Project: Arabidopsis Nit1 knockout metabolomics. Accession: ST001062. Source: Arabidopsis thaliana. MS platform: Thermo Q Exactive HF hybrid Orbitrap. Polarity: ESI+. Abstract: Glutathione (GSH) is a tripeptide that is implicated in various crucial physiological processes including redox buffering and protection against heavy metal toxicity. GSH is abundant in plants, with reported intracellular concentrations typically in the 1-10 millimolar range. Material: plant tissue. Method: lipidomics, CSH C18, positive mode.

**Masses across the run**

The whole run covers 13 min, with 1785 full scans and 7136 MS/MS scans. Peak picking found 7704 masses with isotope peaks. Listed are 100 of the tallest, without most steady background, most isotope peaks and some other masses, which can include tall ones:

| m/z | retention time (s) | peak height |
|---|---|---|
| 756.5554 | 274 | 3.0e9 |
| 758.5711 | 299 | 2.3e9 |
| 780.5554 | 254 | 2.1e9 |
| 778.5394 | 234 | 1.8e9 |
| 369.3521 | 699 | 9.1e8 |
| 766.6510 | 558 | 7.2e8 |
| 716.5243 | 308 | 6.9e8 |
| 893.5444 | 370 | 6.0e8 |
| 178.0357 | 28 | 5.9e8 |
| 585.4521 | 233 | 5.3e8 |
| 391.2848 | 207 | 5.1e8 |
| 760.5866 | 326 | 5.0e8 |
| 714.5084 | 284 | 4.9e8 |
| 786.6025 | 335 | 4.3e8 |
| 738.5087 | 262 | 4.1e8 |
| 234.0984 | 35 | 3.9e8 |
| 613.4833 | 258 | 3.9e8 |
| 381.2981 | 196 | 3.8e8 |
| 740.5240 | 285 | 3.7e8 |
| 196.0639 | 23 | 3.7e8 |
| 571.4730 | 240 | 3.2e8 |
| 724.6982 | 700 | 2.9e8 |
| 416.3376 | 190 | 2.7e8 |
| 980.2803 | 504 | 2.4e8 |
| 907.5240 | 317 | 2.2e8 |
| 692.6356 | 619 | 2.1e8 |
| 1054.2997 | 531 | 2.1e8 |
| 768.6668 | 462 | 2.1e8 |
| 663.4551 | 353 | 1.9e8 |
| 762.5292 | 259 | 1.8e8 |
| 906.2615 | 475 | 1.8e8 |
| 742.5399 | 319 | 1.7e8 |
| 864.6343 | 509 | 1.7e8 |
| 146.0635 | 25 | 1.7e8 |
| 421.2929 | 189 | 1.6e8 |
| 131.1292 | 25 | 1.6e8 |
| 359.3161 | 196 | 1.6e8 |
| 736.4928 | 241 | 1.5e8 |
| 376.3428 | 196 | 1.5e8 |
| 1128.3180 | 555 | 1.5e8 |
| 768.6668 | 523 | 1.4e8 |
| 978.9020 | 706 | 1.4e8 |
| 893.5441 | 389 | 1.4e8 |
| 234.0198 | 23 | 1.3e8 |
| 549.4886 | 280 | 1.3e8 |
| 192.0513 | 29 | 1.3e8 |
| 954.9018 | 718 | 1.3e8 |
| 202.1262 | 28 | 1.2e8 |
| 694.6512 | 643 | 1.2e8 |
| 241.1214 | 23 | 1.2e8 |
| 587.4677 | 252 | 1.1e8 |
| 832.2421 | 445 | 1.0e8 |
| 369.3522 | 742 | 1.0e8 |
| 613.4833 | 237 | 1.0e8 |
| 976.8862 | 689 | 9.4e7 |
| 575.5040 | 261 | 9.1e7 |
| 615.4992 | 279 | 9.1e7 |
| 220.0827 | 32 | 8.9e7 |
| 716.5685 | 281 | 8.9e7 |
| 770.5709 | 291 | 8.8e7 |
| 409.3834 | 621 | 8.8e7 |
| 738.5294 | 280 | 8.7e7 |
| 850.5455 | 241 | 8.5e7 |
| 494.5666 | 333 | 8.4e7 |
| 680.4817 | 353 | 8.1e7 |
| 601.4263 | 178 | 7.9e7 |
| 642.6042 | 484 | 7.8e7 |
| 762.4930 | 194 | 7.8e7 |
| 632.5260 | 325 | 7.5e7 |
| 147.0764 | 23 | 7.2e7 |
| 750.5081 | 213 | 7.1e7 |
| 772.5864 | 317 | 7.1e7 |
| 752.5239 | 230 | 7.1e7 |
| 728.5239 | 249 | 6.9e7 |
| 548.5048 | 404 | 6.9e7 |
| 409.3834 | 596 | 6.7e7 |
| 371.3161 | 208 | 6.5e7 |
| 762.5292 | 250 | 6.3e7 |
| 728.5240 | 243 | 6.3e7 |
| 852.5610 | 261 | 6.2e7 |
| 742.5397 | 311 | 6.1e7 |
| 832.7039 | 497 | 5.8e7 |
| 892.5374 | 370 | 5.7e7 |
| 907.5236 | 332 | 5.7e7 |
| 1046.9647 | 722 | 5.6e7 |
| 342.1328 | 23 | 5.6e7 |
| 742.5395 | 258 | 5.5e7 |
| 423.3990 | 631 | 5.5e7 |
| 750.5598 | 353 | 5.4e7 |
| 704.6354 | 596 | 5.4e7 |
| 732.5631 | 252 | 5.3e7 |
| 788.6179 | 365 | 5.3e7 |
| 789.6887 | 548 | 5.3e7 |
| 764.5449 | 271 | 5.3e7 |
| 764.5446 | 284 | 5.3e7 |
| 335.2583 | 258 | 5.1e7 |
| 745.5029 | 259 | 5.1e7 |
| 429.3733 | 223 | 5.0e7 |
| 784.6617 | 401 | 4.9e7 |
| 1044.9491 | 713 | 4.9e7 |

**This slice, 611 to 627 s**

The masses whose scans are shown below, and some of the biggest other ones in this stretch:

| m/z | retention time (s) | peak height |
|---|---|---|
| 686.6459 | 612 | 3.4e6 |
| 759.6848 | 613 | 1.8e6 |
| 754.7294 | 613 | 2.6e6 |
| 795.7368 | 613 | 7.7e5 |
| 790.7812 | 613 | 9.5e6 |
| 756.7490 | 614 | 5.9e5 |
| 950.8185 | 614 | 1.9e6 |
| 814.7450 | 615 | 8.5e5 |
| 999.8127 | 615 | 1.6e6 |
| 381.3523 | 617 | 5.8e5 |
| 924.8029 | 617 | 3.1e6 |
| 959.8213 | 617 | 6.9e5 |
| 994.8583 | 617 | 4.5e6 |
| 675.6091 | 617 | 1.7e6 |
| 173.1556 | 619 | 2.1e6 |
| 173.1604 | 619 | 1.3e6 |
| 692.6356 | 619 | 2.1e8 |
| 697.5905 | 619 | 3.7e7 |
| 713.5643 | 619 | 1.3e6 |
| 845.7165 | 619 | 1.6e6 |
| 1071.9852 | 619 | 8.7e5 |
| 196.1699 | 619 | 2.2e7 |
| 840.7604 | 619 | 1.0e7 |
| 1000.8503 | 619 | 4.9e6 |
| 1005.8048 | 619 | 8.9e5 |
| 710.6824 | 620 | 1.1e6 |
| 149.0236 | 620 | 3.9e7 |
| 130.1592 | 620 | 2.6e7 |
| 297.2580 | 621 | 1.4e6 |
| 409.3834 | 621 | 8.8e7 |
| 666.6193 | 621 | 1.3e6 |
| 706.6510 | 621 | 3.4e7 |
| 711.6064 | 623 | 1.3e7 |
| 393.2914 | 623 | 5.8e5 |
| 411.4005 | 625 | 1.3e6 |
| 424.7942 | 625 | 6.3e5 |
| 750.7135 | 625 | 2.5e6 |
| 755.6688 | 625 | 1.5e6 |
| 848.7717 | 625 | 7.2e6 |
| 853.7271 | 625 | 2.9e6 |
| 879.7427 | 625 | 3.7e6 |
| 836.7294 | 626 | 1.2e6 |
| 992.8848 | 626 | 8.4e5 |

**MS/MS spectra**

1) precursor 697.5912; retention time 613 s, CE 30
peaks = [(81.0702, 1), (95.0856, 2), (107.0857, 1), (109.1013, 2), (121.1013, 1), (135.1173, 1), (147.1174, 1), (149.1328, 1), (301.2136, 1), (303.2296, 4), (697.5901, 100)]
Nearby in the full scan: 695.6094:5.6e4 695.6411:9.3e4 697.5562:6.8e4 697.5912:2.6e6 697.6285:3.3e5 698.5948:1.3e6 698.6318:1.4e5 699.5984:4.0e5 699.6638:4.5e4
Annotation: Likely the lipid CE 20:3 (C47H78O2, [M+Na]+). This ion alone may not settle the call. Estimated probability 0.80.
Peaks: 697.5901 = C47H78NaO2+ (precursor) | 303.2296 = C18H32NaO2+ | 301.2136 = C18H30NaO2+ | 149.1328 = C11H17+ | 147.1174 = C11H15+ | 109.1013 = C8H13+ | 107.0857 = C8H11+ | 95.0856 = C7H11+ | 81.0702 = C6H9+

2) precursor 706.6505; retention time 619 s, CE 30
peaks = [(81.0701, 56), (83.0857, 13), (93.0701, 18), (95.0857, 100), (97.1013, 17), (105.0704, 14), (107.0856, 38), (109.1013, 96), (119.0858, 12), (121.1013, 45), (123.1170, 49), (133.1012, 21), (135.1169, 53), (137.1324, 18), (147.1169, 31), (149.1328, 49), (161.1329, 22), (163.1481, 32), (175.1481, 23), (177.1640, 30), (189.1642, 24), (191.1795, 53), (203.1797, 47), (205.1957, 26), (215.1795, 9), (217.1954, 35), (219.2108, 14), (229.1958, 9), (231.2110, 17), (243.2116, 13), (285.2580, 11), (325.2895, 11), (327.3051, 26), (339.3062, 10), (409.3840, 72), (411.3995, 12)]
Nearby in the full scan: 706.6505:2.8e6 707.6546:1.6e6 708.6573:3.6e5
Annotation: Ion C48H84NO2+, likely [M+NH4]+ of C48H80O2; structure open. Estimated probability 0.90. Likely class: Steroids and steroid derivatives.
Peaks: 411.3995 = C30H51+ | 409.3840 = C30H49+ | 327.3051 = C24H39+ | 325.2895 = C24H37+ | 285.2580 = C21H33+ | 243.2116 = C18H27+ | 231.2110 = C17H27+ | 229.1958 = C17H25+ | 219.2108 = C16H27+ | 217.1954 = C16H25+ | 215.1795 = C16H23+ | 205.1957 = C15H25+ | 203.1797 = C15H23+ | 191.1795 = C14H23+ | 189.1642 = C14H21+ | 177.1640 = C13H21+ | 175.1481 = C13H19+ | 163.1481 = C12H19+ | 161.1329 = C12H17+ | 149.1328 = C11H17+ | 147.1169 = C11H15+ | 137.1324 = C10H17+ | 133.1012 = C10H13+ | 123.1170 = C9H15+ | 119.0858 = C9H11+ | 109.1013 = C8H13+ | 107.0856 = C8H11+ | 105.0704 = C8H9+ | 97.1013 = C7H13+ | 95.0857 = C7H11+ | 93.0701 = C7H9+ | 83.0857 = C6H11+ | 81.0701 = C6H9+

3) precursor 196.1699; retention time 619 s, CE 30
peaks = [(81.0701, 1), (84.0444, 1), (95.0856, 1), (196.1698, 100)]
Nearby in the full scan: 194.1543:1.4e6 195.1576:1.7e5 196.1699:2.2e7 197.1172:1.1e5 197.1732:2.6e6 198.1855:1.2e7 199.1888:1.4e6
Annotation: Composition C12H22NO+; not identified further. Estimated probability 1.00.
Peaks: 196.1698 = C12H22NO+ (precursor) | 95.0856 = C7H11+ loss of C5H11NO | 84.0444 = C4H6NO+ loss of C8H16 | 81.0701 = C6H9+ loss of C6H13NO

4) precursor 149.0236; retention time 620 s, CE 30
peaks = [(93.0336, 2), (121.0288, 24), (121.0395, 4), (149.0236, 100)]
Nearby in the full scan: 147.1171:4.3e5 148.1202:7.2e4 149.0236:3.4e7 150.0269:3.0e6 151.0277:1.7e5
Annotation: Composition C8H5O3+; not identified further. Estimated probability 1.00.
Peaks: 149.0236 = C8H5O3+ (precursor) | 121.0288 = C7H5O2+ loss of CO | 93.0336 = C6H5O+ loss of C2O2

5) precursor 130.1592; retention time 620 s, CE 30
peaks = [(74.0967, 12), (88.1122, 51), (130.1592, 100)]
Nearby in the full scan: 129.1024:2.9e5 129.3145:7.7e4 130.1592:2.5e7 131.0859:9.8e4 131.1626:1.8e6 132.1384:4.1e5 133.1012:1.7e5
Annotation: Composition C8H20N+; not identified further. Estimated probability 1.00. Likely class: Organonitrogen compounds.
Peaks: 130.1592 = C8H20N+ (precursor) | 88.1122 = C5H14N+ loss of C3H6 | 74.0967 = C4H12N+ loss of C4H8

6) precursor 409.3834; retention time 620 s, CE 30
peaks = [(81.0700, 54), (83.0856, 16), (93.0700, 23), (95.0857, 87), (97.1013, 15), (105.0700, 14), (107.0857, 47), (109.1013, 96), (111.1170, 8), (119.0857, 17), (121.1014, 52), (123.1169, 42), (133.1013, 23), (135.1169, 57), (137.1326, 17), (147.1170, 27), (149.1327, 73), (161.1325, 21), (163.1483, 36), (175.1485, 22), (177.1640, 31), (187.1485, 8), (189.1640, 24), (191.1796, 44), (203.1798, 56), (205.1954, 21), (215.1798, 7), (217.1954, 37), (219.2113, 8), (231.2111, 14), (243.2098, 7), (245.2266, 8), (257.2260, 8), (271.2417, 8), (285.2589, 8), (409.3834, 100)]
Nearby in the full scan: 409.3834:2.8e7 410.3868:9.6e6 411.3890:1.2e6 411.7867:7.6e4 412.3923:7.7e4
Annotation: Composition C30H49+; not identified further. Estimated probability 1.00.
Peaks: 409.3834 = C30H49+ (precursor) | 285.2589 = C21H33+ loss of C9H16 | 271.2417 = C20H31+ loss of C10H18 | 257.2260 = C19H29+ loss of C11H20 | 245.2266 = C18H29+ loss of C12H20 | 231.2111 = C17H27+ loss of C13H22 | 219.2113 = C16H27+ loss of C14H22 | 217.1954 = C16H25+ loss of C14H24 | 215.1798 = C16H23+ loss of C14H26 | 205.1954 = C15H25+ | 203.1798 = C15H23+ | 191.1796 = C14H23+ | 189.1640 = C14H21+ | 187.1485 = C14H19+ | 177.1640 = C13H21+ | 175.1485 = C13H19+ | 163.1483 = C12H19+ | 161.1325 = C12H17+ | 149.1327 = C11H17+ | 147.1170 = C11H15+ | 137.1326 = C10H17+ | 133.1013 = C10H13+ | 123.1169 = C9H15+ | 119.0857 = C9H11+ | 111.1170 = C8H15+ | 109.1013 = C8H13+ | 107.0857 = C8H11+ | 105.0700 = C8H9+ | 97.1013 = C7H13+ | 95.0857 = C7H11+ | 93.0700 = C7H9+ | 83.0856 = C6H11+ | 81.0700 = C6H9+

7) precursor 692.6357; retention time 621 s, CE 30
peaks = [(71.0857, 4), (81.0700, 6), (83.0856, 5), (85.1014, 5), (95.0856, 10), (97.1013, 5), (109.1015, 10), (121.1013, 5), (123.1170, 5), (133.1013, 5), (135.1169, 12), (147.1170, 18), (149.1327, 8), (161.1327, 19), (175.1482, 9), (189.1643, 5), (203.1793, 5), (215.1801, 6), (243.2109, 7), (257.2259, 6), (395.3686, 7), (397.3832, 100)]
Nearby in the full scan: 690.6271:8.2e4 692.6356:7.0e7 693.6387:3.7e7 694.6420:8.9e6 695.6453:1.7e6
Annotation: Comes out with scan 1, and together they fit one molecule, C47H78O2, as [M+Na]+ there and [M+NH4]+ here. That would make the ion C47H82NO2+.
Peaks: 397.3832 = C29H49+ | 395.3686 = C29H47+ | 257.2259 = C19H29+ | 243.2109 = C18H27+ | 215.1801 = C16H23+ | 203.1793 = C15H23+ | 189.1643 = C14H21+ | 175.1482 = C13H19+ | 161.1327 = C12H17+ | 149.1327 = C11H17+ | 147.1170 = C11H15+ | 133.1013 = C10H13+ | 123.1170 = C9H15+ | 109.1015 = C8H13+ | 97.1013 = C7H13+ | 95.0856 = C7H11+ | 85.1014 = C6H13+ | 83.0856 = C6H11+ | 81.0700 = C6H9+ | 71.0857 = C5H11+
Chance of each structure for C47H78O2 [M+NH4]+: CCCCCC=CCC=CCC=CCCCCC(=O)OC1CCC2(C)C(=CCC3C2CCC2(C)C(C(C)CCC(CC)C(C)C)CCC32)C1: 0.48 | other: 0.52

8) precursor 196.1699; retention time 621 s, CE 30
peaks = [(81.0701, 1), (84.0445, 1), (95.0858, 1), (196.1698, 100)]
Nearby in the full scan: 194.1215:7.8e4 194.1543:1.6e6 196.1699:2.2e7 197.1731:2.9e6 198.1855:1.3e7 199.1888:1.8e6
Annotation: Composition C12H22NO+; not identified further. Estimated probability 1.00.
Peaks: 196.1698 = C12H22NO+ (precursor) | 95.0858 = C7H11+ loss of C5H11NO | 84.0445 = C4H6NO+ loss of C8H16 | 81.0701 = C6H9+ loss of C6H13NO

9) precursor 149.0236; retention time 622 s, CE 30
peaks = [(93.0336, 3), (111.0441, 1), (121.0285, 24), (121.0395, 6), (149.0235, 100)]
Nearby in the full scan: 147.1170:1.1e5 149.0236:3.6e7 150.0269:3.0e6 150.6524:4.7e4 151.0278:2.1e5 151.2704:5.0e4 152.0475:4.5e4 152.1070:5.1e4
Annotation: Composition C8H5O3+; not identified further. Estimated probability 1.00.
Peaks: 149.0235 = C8H5O3+ (precursor) | 121.0285 = C7H5O2+ loss of CO | 93.0336 = C6H5O+ loss of C2O2

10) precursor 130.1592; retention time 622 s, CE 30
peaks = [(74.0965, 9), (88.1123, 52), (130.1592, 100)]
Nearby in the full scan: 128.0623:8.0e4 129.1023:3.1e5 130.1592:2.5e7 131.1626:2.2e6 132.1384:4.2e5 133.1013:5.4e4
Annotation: Composition C8H20N+; not identified further. Estimated probability 1.00. Likely class: Organonitrogen compounds.
Peaks: 130.1592 = C8H20N+ (precursor) | 88.1123 = C5H14N+ loss of C3H6 | 74.0965 = C4H12N+ loss of C4H8

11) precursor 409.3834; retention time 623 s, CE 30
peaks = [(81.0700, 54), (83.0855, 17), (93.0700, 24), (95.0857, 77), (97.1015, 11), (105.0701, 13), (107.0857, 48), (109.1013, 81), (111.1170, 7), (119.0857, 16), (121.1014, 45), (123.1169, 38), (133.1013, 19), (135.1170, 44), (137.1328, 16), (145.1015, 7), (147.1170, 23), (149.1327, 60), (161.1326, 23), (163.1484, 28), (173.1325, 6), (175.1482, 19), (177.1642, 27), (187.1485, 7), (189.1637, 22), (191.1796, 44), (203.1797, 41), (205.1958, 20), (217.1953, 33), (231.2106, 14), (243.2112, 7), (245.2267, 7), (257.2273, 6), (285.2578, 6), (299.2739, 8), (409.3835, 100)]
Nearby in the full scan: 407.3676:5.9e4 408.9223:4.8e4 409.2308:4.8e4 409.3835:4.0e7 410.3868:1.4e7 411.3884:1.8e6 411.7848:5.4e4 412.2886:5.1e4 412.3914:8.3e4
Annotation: Composition C30H49+; not identified further. Estimated probability 1.00.
Peaks: 409.3835 = C30H49+ (precursor) | 299.2739 = C22H35+ loss of C8H14 | 285.2578 = C21H33+ loss of C9H16 | 257.2273 = C19H29+ loss of C11H20 | 245.2267 = C18H29+ loss of C12H20 | 243.2112 = C18H27+ loss of C12H22 | 231.2106 = C17H27+ loss of C13H22 | 217.1953 = C16H25+ loss of C14H24 | 205.1958 = C15H25+ | 203.1797 = C15H23+ | 191.1796 = C14H23+ | 189.1637 = C14H21+ | 187.1485 = C14H19+ | 177.1642 = C13H21+ | 175.1482 = C13H19+ | 173.1325 = C13H17+ | 163.1484 = C12H19+ | 161.1326 = C12H17+ | 149.1327 = C11H17+ | 147.1170 = C11H15+ | 145.1015 = C11H13+ | 137.1328 = C10H17+ | 133.1013 = C10H13+ | 123.1169 = C9H15+ | 119.0857 = C9H11+ | 111.1170 = C8H15+ | 109.1013 = C8H13+ | 107.0857 = C8H11+ | 105.0701 = C8H9+ | 97.1015 = C7H13+ | 95.0857 = C7H11+ | 93.0700 = C7H9+ | 83.0855 = C6H11+ | 81.0700 = C6H9+

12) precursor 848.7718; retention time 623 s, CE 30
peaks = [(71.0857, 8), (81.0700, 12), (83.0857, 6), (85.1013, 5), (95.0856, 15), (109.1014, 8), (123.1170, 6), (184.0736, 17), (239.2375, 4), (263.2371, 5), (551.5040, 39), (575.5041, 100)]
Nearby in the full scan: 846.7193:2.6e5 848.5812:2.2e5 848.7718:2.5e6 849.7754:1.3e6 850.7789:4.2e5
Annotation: Level 3: TG 50:2 | C53H98O6 | [M+NH4]+. Only the total of carbons and double bonds is known.
Peaks: 575.5041 = C37H67O4+ | 551.5040 = C35H67O4+ | 263.2371 = C18H31O+ | 239.2375 = C16H31O+ | 123.1170 = C9H15+ | 109.1014 = C8H13+ | 95.0856 = C7H11+ | 85.1013 = C6H13+ | 83.0857 = C6H11+ | 81.0700 = C6H9+ | 71.0857 = C5H11+

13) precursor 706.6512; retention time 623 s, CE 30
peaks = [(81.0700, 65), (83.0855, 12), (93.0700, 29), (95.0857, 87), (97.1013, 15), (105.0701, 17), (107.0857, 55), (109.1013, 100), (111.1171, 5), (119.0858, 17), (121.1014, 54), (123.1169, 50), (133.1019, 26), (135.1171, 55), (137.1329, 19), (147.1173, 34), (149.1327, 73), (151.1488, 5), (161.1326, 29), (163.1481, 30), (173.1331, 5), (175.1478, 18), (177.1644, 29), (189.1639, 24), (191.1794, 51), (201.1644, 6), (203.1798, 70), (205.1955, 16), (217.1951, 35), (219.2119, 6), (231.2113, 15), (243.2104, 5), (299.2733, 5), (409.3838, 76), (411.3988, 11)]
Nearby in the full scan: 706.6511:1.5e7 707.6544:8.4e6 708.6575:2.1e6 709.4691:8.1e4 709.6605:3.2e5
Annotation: Ion C48H84NO2+, likely [M+NH4]+ of C48H80O2; structure open. Estimated probability 0.98.
Peaks: 411.3988 = C30H51+ | 409.3838 = C30H49+ | 299.2733 = C22H35+ | 243.2104 = C18H27+ | 231.2113 = C17H27+ | 219.2119 = C16H27+ | 217.1951 = C16H25+ | 205.1955 = C15H25+ | 203.1798 = C15H23+ | 201.1644 = C15H21+ | 191.1794 = C14H23+ | 189.1639 = C14H21+ | 177.1644 = C13H21+ | 175.1478 = C13H19+ | 173.1331 = C13H17+ | 163.1481 = C12H19+ | 161.1326 = C12H17+ | 151.1488 = C11H19+ | 149.1327 = C11H17+ | 147.1173 = C11H15+ | 137.1329 = C10H17+ | 133.1019 = C10H13+ | 123.1169 = C9H15+ | 119.0858 = C9H11+ | 111.1171 = C8H15+ | 109.1013 = C8H13+ | 107.0857 = C8H11+ | 105.0701 = C8H9+ | 97.1013 = C7H13+ | 95.0857 = C7H11+ | 93.0700 = C7H9+ | 83.0855 = C6H11+ | 81.0700 = C6H9+
Chance of each structure for C48H80O2 [M+NH4]+: CCCCCC=CCC=CCCCCCCCC(=O)OC1CCC2(C)C3=C(CCC2C1(C)C)C1(C)CCC(C(C)CCC=C(C)C)C1(C)CC3: 0.23 | C=C(C)C1CCC2(C)CCC3(C)C(CCC4C5(C)CCC(OC(=O)CCCCCCCC=CCC=CCCCCC)C(C)(C)C5CCC43C)C12: 0.10 | other: 0.67

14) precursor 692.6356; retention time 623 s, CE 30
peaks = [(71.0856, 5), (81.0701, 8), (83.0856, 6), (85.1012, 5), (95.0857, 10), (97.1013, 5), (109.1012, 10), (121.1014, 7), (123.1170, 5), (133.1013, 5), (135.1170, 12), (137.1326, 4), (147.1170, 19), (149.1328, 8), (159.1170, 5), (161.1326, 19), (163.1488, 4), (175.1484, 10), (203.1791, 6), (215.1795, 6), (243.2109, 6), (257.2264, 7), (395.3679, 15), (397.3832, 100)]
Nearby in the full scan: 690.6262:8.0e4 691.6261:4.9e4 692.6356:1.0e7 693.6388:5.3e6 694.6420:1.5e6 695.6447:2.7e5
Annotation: Comes out with scan 1, and together they fit one molecule, C47H78O2, as [M+Na]+ there and [M+NH4]+ here. That would make the ion C47H82NO2+.
Peaks: 397.3832 = C29H49+ | 395.3679 = C29H47+ | 257.2264 = C19H29+ | 243.2109 = C18H27+ | 215.1795 = C16H23+ | 203.1791 = C15H23+ | 175.1484 = C13H19+ | 163.1488 = C12H19+ | 161.1326 = C12H17+ | 159.1170 = C12H15+ | 149.1328 = C11H17+ | 147.1170 = C11H15+ | 137.1326 = C10H17+ | 133.1013 = C10H13+ | 123.1170 = C9H15+ | 109.1012 = C8H13+ | 97.1013 = C7H13+ | 95.0857 = C7H11+ | 85.1012 = C6H13+ | 83.0856 = C6H11+ | 81.0701 = C6H9+ | 71.0856 = C5H11+
Chance of each structure for C47H78O2 [M+NH4]+: CCCCCC=CCC=CCC=CCCCCC(=O)OC1CCC2(C)C(=CCC3C2CCC2(C)C(C(C)CCC(CC)C(C)C)CCC32)C1: 0.48 | other: 0.52

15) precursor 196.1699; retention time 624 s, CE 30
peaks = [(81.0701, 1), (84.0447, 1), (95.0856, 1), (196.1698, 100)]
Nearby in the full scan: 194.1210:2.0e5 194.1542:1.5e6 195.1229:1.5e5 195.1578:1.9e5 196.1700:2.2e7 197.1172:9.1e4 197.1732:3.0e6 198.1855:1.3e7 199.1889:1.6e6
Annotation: Composition C12H22NO+; not identified further. Estimated probability 1.00.
Peaks: 196.1698 = C12H22NO+ (precursor) | 95.0856 = C7H11+ loss of C5H11NO | 84.0447 = C4H6NO+ loss of C8H16 | 81.0701 = C6H9+ loss of C6H13NO

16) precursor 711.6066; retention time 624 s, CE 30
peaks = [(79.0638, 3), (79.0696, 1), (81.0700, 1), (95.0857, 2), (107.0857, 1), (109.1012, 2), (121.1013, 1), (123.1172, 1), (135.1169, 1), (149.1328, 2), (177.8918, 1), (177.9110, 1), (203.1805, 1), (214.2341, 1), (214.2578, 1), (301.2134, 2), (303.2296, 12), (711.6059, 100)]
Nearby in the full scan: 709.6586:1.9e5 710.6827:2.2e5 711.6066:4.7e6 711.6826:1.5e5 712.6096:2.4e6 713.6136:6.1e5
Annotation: Ion C48H80NaO2+, likely [M+Na]+ of C48H80O2; structure open. This ion alone may not settle the call. Estimated probability 0.91.
Peaks: 711.6059 = C48H80NaO2+ (precursor) | 303.2296 = C18H32NaO2+ | 301.2134 = C18H30NaO2+ | 203.1805 = C15H23+ | 149.1328 = C11H17+ | 123.1172 = C9H15+ | 109.1012 = C8H13+ | 107.0857 = C8H11+ | 95.0857 = C7H11+ | 81.0700 = C6H9+

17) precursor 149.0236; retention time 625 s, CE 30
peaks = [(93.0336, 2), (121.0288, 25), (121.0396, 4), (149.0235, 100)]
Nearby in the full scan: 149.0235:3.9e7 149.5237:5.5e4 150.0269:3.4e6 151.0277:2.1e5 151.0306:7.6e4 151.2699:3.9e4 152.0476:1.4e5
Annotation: Composition C8H5O3+; not identified further. Estimated probability 1.00.
Peaks: 149.0235 = C8H5O3+ (precursor) | 121.0288 = C7H5O2+ loss of CO | 93.0336 = C6H5O+ loss of C2O2

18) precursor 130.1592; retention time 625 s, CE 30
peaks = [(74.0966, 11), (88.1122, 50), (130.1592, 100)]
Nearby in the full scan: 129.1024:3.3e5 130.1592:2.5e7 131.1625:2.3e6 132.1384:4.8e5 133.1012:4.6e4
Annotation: Composition C8H20N+; not identified further. Estimated probability 1.00. Likely class: Organonitrogen compounds.
Peaks: 130.1592 = C8H20N+ (precursor) | 88.1122 = C5H14N+ loss of C3H6 | 74.0966 = C4H12N+ loss of C4H8

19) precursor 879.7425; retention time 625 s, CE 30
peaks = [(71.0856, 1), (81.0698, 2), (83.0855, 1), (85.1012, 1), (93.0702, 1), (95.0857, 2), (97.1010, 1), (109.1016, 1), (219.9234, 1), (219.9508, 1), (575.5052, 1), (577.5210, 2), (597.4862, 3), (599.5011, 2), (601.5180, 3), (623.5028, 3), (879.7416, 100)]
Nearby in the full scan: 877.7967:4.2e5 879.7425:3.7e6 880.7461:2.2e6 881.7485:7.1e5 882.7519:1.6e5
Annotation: Ion C55H100NaO6+, likely [M+Na]+ of C55H100O6; structure open. Estimated probability 0.90. Likely class: Glycerolipids. This scan alone may not settle the call.
Peaks: 879.7416 = C55H100NaO6+ (precursor) | 623.5028 = C39H68NaO4+ | 601.5180 = C37H70NaO4+ | 599.5011 = C37H68NaO4+ | 597.4862 = C37H66NaO4+ | 577.5210 = C37H69O4+ | 575.5052 = C37H67O4+ | 109.1016 = C8H13+ | 97.1010 = C7H13+ | 95.0857 = C7H11+ | 93.0702 = C7H9+ | 85.1012 = C6H13+ | 83.0855 = C6H11+ | 81.0698 = C6H9+ | 71.0856 = C5H11+

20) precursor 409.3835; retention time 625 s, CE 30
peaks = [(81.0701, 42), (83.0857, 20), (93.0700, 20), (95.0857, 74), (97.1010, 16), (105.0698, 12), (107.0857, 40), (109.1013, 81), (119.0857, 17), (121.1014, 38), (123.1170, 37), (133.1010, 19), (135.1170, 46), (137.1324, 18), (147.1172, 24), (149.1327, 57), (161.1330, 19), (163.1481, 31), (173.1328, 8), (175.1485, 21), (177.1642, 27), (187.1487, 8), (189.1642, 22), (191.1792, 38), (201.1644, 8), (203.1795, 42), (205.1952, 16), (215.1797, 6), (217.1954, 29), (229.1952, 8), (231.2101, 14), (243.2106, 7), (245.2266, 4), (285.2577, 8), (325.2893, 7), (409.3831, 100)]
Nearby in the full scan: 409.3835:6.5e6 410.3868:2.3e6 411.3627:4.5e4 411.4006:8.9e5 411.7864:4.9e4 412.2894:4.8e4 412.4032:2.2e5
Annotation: Composition C30H49+; not identified further. Estimated probability 1.00.
Peaks: 409.3831 = C30H49+ (precursor) | 325.2893 = C24H37+ loss of C6H12 | 285.2577 = C21H33+ loss of C9H16 | 245.2266 = C18H29+ loss of C12H20 | 243.2106 = C18H27+ loss of C12H22 | 231.2101 = C17H27+ loss of C13H22 | 229.1952 = C17H25+ loss of C13H24 | 217.1954 = C16H25+ loss of C14H24 | 215.1797 = C16H23+ loss of C14H26 | 205.1952 = C15H25+ | 203.1795 = C15H23+ | 201.1644 = C15H21+ | 191.1792 = C14H23+ | 189.1642 = C14H21+ | 187.1487 = C14H19+ | 177.1642 = C13H21+ | 175.1485 = C13H19+ | 173.1328 = C13H17+ | 163.1481 = C12H19+ | 161.1330 = C12H17+ | 149.1327 = C11H17+ | 147.1172 = C11H15+ | 137.1324 = C10H17+ | 133.1010 = C10H13+ | 123.1170 = C9H15+ | 119.0857 = C9H11+ | 109.1013 = C8H13+ | 107.0857 = C8H11+ | 105.0698 = C8H9+ | 97.1010 = C7H13+ | 95.0857 = C7H11+ | 93.0700 = C7H9+ | 83.0857 = C6H11+ | 81.0701 = C6H9+

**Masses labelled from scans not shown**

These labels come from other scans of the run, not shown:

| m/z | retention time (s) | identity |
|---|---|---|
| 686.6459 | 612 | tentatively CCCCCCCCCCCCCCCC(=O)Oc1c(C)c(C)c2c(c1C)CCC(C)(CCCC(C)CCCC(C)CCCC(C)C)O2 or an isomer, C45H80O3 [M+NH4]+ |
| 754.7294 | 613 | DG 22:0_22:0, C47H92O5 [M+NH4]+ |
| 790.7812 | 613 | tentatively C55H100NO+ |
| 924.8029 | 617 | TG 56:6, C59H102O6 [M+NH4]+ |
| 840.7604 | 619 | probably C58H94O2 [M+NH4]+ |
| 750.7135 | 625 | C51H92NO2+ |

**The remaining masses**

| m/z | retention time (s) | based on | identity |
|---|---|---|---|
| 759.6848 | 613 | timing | probably [M+Na]+ of the molecule that gives 754.7294 (DG 22:0_22:0) |
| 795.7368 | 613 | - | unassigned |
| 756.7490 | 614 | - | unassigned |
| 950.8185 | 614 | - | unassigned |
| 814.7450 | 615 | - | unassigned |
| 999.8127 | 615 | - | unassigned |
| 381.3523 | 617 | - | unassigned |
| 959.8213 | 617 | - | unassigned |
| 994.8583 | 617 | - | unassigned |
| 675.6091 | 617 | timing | probably [M+H]+ of the molecule that gives 697.5905 (likely CE 20:3) |
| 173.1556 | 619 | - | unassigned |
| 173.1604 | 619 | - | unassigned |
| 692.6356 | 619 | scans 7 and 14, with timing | probably [M+NH4]+ of the molecule that gives 697.5905 (likely CE 20:3) |
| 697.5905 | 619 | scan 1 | likely CE 20:3, C47H78O2 [M+Na]+ |
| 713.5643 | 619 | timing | probably [M+K]+ of the molecule that gives 697.5905 (likely CE 20:3) |
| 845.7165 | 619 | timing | probably [M+Na]+ of the molecule that gives 840.7604 (C58H94O2) |
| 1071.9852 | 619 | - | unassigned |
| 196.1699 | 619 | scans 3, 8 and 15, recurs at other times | C12H22NO+ (perhaps background, or a peak's tail) |
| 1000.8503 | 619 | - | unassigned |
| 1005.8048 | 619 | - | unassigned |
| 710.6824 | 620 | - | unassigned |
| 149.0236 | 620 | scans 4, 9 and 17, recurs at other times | C8H5O3+ (perhaps background, or a peak's tail) |
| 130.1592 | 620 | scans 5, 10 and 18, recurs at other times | C8H20N+ (perhaps background, or a peak's tail) |
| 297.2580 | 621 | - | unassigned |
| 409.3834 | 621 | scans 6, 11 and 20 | C30H49+ |
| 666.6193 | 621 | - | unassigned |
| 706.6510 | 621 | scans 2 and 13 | probably C48H80O2 [M+NH4]+ |
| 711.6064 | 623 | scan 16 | probably C48H80O2 [M+Na]+ |
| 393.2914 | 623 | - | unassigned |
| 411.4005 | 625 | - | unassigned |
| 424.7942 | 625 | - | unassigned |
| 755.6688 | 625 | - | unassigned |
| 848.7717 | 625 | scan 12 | TG 50:2, C53H98O6 [M+NH4]+ |
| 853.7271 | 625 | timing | probably [M+Na]+ of the molecule that gives 848.7717 (TG 50:2) |
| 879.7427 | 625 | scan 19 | probably C55H100O6 [M+Na]+ |
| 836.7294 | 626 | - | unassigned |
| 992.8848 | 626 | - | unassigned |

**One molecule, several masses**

- At 613 s, 2 masses probably come from one molecule, DG 22:0_22:0 (C47H92O5): 754.7294 [M+NH4]+ and 759.6848 [M+Na]+.
- At 619 s, 4 masses probably come from one molecule, likely CE 20:3 (C47H78O2): 697.5905 [M+Na]+, 675.6091 [M+H]+, 692.6356 [M+NH4]+ and 713.5643 [M+K]+.
- At 619 s, 2 masses probably come from one molecule, C58H94O2: 840.7604 [M+NH4]+ and 845.7165 [M+Na]+.
- At 625 s, 2 masses probably come from one molecule, TG 50:2 (C53H98O6): 848.7717 [M+NH4]+ and 853.7271 [M+Na]+.